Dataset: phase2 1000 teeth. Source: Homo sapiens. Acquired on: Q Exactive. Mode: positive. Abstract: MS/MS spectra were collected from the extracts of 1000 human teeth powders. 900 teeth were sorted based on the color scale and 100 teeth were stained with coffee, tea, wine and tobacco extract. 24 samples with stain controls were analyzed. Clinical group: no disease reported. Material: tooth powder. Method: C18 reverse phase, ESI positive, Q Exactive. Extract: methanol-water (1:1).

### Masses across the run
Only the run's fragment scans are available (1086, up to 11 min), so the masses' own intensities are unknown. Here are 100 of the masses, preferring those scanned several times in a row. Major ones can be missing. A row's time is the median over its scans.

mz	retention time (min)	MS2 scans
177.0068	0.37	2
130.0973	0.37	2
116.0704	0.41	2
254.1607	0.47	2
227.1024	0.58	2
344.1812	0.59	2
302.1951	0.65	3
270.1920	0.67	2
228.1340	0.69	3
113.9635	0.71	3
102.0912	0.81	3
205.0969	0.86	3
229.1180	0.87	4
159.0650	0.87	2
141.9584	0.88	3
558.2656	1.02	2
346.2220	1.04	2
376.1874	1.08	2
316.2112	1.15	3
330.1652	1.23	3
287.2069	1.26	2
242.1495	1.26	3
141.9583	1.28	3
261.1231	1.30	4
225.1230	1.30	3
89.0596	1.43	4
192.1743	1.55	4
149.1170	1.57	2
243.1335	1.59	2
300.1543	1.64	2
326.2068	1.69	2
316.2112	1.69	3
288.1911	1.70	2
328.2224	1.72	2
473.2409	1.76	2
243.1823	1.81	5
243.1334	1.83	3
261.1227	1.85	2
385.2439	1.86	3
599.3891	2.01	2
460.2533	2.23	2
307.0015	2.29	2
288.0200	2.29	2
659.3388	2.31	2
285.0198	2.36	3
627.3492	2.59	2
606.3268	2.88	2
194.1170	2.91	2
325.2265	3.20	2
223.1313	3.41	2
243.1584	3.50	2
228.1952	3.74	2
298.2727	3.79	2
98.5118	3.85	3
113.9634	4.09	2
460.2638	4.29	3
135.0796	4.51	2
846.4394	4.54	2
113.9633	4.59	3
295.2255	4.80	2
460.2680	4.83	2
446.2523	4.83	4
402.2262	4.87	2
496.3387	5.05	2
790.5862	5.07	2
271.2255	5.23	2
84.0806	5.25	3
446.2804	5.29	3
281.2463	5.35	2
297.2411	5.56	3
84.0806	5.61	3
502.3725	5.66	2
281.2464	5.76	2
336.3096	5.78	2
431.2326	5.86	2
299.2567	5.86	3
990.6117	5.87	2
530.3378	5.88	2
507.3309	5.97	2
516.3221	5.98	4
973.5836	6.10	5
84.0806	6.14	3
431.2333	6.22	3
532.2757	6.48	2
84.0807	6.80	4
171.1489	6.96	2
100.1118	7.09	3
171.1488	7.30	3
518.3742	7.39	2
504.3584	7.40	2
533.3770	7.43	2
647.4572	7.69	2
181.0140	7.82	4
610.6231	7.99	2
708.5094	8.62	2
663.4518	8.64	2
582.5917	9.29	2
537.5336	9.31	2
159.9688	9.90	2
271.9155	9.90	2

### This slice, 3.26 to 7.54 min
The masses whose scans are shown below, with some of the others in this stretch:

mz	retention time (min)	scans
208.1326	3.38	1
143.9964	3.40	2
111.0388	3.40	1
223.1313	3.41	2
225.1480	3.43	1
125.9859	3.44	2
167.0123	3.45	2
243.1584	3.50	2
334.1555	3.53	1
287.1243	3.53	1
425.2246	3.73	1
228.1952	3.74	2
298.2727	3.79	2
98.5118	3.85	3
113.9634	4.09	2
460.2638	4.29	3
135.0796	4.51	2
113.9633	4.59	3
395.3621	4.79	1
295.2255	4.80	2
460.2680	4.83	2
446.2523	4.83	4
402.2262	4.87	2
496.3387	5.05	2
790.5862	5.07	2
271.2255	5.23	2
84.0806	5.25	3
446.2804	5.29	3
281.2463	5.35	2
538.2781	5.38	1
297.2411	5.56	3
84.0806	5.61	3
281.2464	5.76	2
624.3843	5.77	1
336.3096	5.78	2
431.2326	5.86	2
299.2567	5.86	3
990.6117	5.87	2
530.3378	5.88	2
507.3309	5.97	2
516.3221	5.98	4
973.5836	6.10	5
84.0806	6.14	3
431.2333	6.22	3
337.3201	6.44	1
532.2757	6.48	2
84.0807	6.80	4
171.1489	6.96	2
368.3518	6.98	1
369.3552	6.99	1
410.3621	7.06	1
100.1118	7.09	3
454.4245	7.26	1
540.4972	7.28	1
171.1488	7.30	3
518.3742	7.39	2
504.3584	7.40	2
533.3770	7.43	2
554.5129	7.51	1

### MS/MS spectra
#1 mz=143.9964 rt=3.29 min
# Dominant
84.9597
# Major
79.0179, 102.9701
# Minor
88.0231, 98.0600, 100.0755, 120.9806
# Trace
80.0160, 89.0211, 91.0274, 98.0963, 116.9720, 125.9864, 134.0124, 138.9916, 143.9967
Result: Probably not a sample metabolite as such: calcium adduct ion, CaC3H6NO3+.

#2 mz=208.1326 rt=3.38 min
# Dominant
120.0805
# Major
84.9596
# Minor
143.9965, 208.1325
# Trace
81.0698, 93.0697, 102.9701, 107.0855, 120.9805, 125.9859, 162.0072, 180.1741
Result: Tentative composition C12H18NO2+.
Fragment ions: 208.1325 = precursor; 120.0805 = C8H10N+ (C4H8O2 lost)

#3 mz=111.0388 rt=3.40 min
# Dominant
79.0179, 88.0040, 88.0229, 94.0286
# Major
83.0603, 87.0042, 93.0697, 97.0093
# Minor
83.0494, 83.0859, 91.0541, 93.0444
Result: Unknown.

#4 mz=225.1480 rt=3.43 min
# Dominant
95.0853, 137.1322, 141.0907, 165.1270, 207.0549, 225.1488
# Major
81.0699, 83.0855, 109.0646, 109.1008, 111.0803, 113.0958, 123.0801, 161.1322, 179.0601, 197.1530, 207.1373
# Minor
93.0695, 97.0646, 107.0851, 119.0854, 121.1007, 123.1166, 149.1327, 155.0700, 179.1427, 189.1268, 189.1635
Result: Ion formula C13H21O3+; adduct and structure open.
Fragment ions: 225.1488 = precursor; 207.1373 = C13H19O2+ (H2O lost); 197.1530 = C12H21O2+ (CO lost); 189.1268 = C13H17O+ (2 H2O lost); 179.1427 = C12H19O+ (CH2O2 lost); 165.1270 = C11H17O+ (C2H4O2 lost); 161.1322 = C12H17+ (CH2O2 + H2O lost); 155.0700 = C8H11O3+ (C5H10 lost); 149.1327 = C11H17+ (C2H4O3 lost); 141.0907 = C8H13O2+ (C5H8O lost); 137.1322 = C10H17+ (C3H4O3 lost); 123.1166 = C9H15+; 123.0801 = C8H11O+; 121.1007 = C9H13+; 119.0854 = C9H11+; 113.0958 = C7H13O+; 111.0803 = C7H11O+; 109.1008 = C8H13+; 109.0646 = C7H9O+; 107.0851 = C8H11+; 97.0646 = C6H9O+; 95.0853 = C7H11+; 93.0695 = C7H9+; 83.0855 = C6H11+; 81.0699 = C6H9+

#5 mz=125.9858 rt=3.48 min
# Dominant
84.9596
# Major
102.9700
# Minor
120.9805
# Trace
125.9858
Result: Probably not a sample metabolite as such: calcium adduct ion, CaC3H4NO2+.

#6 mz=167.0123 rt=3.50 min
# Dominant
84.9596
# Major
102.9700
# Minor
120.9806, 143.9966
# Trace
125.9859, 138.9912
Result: Reads as inorganic or metal-containing ion.

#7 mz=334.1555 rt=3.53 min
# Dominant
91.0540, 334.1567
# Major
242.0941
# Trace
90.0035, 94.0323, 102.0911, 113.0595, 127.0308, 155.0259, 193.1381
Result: Tentative composition C19H25ClNO2+.
Fragment ions: 334.1567 = precursor; 242.0941 = C12H17ClNO2+ (C7H8 lost); 91.0540 = C7H7+

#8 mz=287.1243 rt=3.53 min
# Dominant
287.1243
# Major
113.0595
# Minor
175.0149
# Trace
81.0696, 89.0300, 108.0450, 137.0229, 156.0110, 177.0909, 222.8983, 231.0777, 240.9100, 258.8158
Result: C15H20NaO4+; most likely C15H20O4 as [M+Na]+. No structure assigned.
Fragment ions: 287.1243 = precursor; 113.0595 = C6H9O2+

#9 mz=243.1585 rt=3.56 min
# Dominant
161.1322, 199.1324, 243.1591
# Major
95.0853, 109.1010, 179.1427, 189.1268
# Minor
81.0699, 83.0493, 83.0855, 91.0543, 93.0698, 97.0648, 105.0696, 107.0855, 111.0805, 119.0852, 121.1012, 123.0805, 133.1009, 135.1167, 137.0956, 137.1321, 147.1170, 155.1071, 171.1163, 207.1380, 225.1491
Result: A weak lead: FA 13:2;O2, C13H22O4, [M+H]+.
Fragment ions: 243.1591 = precursor; 225.1491 = C13H21O3+ (H2O lost); 207.1380 = C13H19O2+ (2 H2O lost); 199.1324 = C11H19O3+ (C2H4O lost); 189.1268 = C13H17O+ (3 H2O lost); 179.1427 = C12H19O+ (CH2O2 + H2O lost); 171.1163 = C13H15+; 161.1322 = C12H17+; 155.1071 = C9H15O2+ (C4H8O2 lost); 147.1170 = C11H15+; 137.1321 = C10H17+; 137.0956 = C9H13O+; 135.1167 = C10H15+; 133.1009 = C10H13+; 123.0805 = C8H11O+; 121.1012 = C9H13+; 119.0852 = C9H11+; 111.0805 = C7H11O+; 109.1010 = C8H13+; 107.0855 = C8H11+; 105.0696 = C8H9+; 97.0648 = C6H9O+; 95.0853 = C7H11+; 93.0698 = C7H9+; 91.0543 = C7H7+; 83.0855 = C6H11+; 83.0493 = C5H7O+; 81.0699 = C6H9+

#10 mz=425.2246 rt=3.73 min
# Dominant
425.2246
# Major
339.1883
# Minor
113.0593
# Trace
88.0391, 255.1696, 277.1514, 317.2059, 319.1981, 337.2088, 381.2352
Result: C19H34N2NaO7+; most likely C19H34N2O7 as [M+Na]+. No structure assigned. Likely class: Carboxylic acids and derivatives.
Fragment ions: 425.2246 = precursor; 381.2352 = C18H34N2NaO5+ (CO2 lost); 339.1883 = C15H28N2NaO5+ (C4H6O2 lost); 337.2088 = C16H30N2NaO4+ (C3H4O3 lost); 113.0593 = C6H9O2+
Structure candidates for C19H34N2O7 [M+Na]+, most likely first: C=C(C)C(=O)OCCOC(=O)NCC(C)(C)CC(C)CCNC(=O)OCCO: 0.11; C=C(C)C(=O)OCCOC(=O)NCCC(C)CC(C)(C)CNC(=O)OCCO: 0.09; C=C(C)C(=O)OCCOC(=O)NCC(C)CC(C)(C)CCNC(=O)OCCO (in silico): 0.07; C=C(C)C(=O)OCCOC(=O)NCCC(C)(C)CC(C)CNC(=O)OCCO (in silico): 0.06; none of these: 0.67

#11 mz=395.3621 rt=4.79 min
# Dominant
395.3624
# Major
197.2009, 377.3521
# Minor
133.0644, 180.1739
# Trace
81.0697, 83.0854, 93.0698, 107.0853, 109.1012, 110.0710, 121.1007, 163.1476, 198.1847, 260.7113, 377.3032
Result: Tentative composition C24H47N2O2+.
Fragment ions: 395.3624 = precursor; 377.3521 = C24H45N2O+ (H2O lost); 198.1847 = C12H24NO+; 197.2009 = C12H25N2+; 180.1739 = C12H22N+; 133.0644 = C9H9O+

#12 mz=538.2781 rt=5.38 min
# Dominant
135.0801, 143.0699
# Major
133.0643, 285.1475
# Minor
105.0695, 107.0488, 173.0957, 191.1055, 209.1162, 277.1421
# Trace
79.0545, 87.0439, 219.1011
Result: Tentative composition C29H41NNaO7+. This ion alone may not settle the call.
Fragment ions: 285.1475 = C18H21O3+; 209.1162 = C12H17O3+; 191.1055 = C12H15O2+; 173.0957 = C12H13O+; 143.0699 = C7H11O3+; 135.0801 = C9H11O+; 133.0643 = C9H9O+; 107.0488 = C7H7O+; 105.0695 = C8H9+

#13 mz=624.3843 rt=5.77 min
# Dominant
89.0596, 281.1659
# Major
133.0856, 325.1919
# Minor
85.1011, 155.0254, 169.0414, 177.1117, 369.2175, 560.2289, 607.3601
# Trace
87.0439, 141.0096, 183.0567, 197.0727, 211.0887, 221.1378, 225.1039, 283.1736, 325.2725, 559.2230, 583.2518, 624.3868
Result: Tentative formulas, best first: C30H59NO10P+, score 0.53. Under C30H59NO10P+: assigned ions: 607.3601 C30H56O10P+, 325.1919 C18H30O3P+, 177.1117 C8H17O4+, 133.0856 C6H13O3+, 89.0596 C4H9O2+, 85.1011 C6H13+.

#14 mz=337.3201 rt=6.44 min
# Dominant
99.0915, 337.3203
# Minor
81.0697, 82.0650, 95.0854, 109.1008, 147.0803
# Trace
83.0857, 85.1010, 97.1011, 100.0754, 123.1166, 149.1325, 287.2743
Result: Ion formula C21H41N2O+; adduct and structure open.
Fragment ions: 337.3203 = precursor; 147.0803 = C10H11O+; 109.1008 = C8H13+; 99.0915 = C5H11N2+; 95.0854 = C7H11+; 82.0650 = C5H8N+; 81.0697 = C6H9+

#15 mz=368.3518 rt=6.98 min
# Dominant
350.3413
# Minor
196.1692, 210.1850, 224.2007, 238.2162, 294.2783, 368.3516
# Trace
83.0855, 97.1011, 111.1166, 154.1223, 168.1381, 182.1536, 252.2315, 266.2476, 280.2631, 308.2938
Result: C23H46NO2+; most likely C23H45NO2 as [M+H]+. No structure assigned.
Fragment ions: 368.3516 = precursor; 350.3413 = C23H44NO+ (H2O lost); 294.2783 = C19H36NO+ (C4H10O lost); 238.2162 = C15H28NO+; 224.2007 = C14H26NO+; 210.1850 = C13H24NO+; 196.1692 = C12H22NO+; 83.0855 = C6H11+

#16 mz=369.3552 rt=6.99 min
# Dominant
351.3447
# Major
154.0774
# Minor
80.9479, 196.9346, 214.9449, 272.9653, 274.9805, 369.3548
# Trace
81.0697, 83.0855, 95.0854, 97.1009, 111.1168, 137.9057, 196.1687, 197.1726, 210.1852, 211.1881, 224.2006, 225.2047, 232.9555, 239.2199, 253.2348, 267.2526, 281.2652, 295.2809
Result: Ion formula C23H46NO2+; adduct and structure open. What was isolated is the M+1 isotope of that ion.

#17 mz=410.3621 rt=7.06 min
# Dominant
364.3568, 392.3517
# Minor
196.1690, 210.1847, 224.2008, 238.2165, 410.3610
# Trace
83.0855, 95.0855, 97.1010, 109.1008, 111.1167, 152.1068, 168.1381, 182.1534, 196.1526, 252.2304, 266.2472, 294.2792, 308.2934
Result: C25H48NO3+; most likely C25H47NO3 as [M+H]+. No structure assigned.
Fragment ions: 410.3610 = precursor; 392.3517 = C25H46NO2+ (H2O lost); 364.3568 = C24H46NO+ (CH2O2 lost); 308.2934 = C20H38NO+; 238.2165 = C15H28NO+; 224.2008 = C14H26NO+; 210.1847 = C13H24NO+; 196.1690 = C12H22NO+; 97.1010 = C7H13+

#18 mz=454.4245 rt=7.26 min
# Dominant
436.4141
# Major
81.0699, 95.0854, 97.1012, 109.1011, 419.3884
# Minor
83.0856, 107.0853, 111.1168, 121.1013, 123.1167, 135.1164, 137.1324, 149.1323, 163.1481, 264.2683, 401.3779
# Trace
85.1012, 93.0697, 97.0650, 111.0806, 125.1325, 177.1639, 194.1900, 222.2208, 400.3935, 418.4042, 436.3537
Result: C28H56NO3+; most likely C28H55NO3 as [M+H]+. No structure assigned. Likely class: Fatty Acyls.
Fragment ions: 436.4141 = C28H54NO2+ (H2O lost); 419.3884 = C28H51O2+ (H2O + NH3 lost); 401.3779 = C28H49O+ (2 H2O + NH3 lost); 264.2683 = C18H34N+; 163.1481 = C12H19+; 149.1323 = C11H17+; 137.1324 = C10H17+; 135.1164 = C10H15+; 123.1167 = C9H15+; 121.1013 = C9H13+; 111.1168 = C8H15+; 109.1011 = C8H13+; 107.0853 = C8H11+; 97.1012 = C7H13+; 95.0854 = C7H11+; 83.0856 = C6H11+; 81.0699 = C6H9+

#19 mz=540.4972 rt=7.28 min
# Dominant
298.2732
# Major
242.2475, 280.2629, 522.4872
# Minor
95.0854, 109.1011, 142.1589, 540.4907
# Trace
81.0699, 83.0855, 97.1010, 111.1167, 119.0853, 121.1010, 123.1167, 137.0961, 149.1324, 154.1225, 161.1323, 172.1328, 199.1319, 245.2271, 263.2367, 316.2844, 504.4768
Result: Ion formula C33H66NO4+; adduct and structure open. Likely class: Sphingolipids.
Fragment ions: 522.4872 = C33H64NO3+ (H2O lost); 316.2844 = C18H38NO3+; 298.2732 = C18H36NO2+; 280.2629 = C18H34NO+; 242.2475 = C15H32NO+; 142.1589 = C9H20N+; 109.1011 = C8H13+; 97.1010 = C7H13+; 95.0854 = C7H11+; 83.0855 = C6H11+

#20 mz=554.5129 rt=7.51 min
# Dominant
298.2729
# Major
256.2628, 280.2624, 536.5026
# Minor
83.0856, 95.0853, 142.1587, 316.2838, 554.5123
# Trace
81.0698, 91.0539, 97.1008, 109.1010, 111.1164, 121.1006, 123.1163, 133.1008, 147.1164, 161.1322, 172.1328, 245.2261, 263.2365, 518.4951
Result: C34H68NO4+; most likely C34H67NO4 as [M+H]+. No structure assigned. Likely class: Sphingolipids.
Fragment ions: 554.5123 = precursor; 536.5026 = C34H66NO3+ (H2O lost); 316.2838 = C18H38NO3+; 298.2729 = C18H36NO2+; 280.2624 = C18H34NO+; 256.2628 = C16H34NO+; 142.1587 = C9H20N+; 97.1008 = C7H13+; 95.0853 = C7H11+; 83.0856 = C6H11+; 81.0698 = C6H9+

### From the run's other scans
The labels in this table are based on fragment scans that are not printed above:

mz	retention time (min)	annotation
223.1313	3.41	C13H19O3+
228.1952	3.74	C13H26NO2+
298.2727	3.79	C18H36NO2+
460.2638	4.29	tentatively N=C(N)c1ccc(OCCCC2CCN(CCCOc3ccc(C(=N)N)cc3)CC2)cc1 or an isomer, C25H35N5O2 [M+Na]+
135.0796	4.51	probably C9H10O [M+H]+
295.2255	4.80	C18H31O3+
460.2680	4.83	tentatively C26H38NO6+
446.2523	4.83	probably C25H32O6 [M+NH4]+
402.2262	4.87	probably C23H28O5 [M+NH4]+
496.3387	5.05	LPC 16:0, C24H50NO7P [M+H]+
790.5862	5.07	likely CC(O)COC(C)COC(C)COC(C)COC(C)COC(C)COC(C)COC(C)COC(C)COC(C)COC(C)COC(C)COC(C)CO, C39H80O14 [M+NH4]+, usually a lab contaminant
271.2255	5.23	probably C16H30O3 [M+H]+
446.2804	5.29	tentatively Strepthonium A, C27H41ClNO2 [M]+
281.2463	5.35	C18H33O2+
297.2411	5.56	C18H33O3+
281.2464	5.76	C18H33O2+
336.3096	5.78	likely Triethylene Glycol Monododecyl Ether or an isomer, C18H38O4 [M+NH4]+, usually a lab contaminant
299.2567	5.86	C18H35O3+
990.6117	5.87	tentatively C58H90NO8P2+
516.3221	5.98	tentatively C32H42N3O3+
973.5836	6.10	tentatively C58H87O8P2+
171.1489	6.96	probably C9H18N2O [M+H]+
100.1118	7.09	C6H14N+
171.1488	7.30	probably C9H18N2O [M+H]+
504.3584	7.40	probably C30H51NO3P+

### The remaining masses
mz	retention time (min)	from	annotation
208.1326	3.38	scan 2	tentatively C12H18NO2+
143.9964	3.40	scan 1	probably a calcium adduct ion
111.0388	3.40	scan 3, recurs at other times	not assigned (perhaps background, or a peak's tail)
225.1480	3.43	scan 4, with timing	probably [M+H-H2O]+ of the molecule that gives 243.1584 (tentatively FA 13:2;O2)
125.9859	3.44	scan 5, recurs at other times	probably a calcium adduct ion (perhaps background, or a peak's tail)
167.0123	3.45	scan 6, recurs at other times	probably an inorganic or metal-containing ion (perhaps background, or a peak's tail)
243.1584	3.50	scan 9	tentatively FA 13:2;O2, C13H22O4 [M+H]+
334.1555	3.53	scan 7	tentatively C19H25ClNO2+
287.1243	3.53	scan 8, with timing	probably C15H20O4 [M+Na]+, though it may just be [M+2Na-H]+ of the molecule that gives 243.1584 (tentatively FA 13:2;O2)
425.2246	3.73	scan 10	probably C19H34N2O7 [M+Na]+
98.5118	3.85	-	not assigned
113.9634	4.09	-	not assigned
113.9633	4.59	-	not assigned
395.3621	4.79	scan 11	tentatively C24H47N2O2+
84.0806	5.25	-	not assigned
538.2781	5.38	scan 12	tentatively C29H41NNaO7+
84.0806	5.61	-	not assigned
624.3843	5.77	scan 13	not assigned
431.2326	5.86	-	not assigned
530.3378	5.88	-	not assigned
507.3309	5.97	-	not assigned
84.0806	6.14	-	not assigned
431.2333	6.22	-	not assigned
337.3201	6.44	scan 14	C21H41N2O+
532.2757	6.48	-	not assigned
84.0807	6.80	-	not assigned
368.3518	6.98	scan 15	probably C23H45NO2 [M+H]+
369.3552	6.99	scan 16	perhaps an isotope peak of C23H46NO2+
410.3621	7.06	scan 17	probably C25H47NO3 [M+H]+
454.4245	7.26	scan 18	probably C28H55NO3 [M+H]+
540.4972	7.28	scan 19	C33H66NO4+
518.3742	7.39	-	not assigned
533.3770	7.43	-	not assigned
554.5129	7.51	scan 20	probably C34H67NO4 [M+H]+

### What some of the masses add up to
- At 3.50 min, 2 masses probably come from one molecule, tentatively FA 13:2;O2 (C13H22O4): 243.1584 [M+H]+ and 225.1480 [M+H-H2O]+.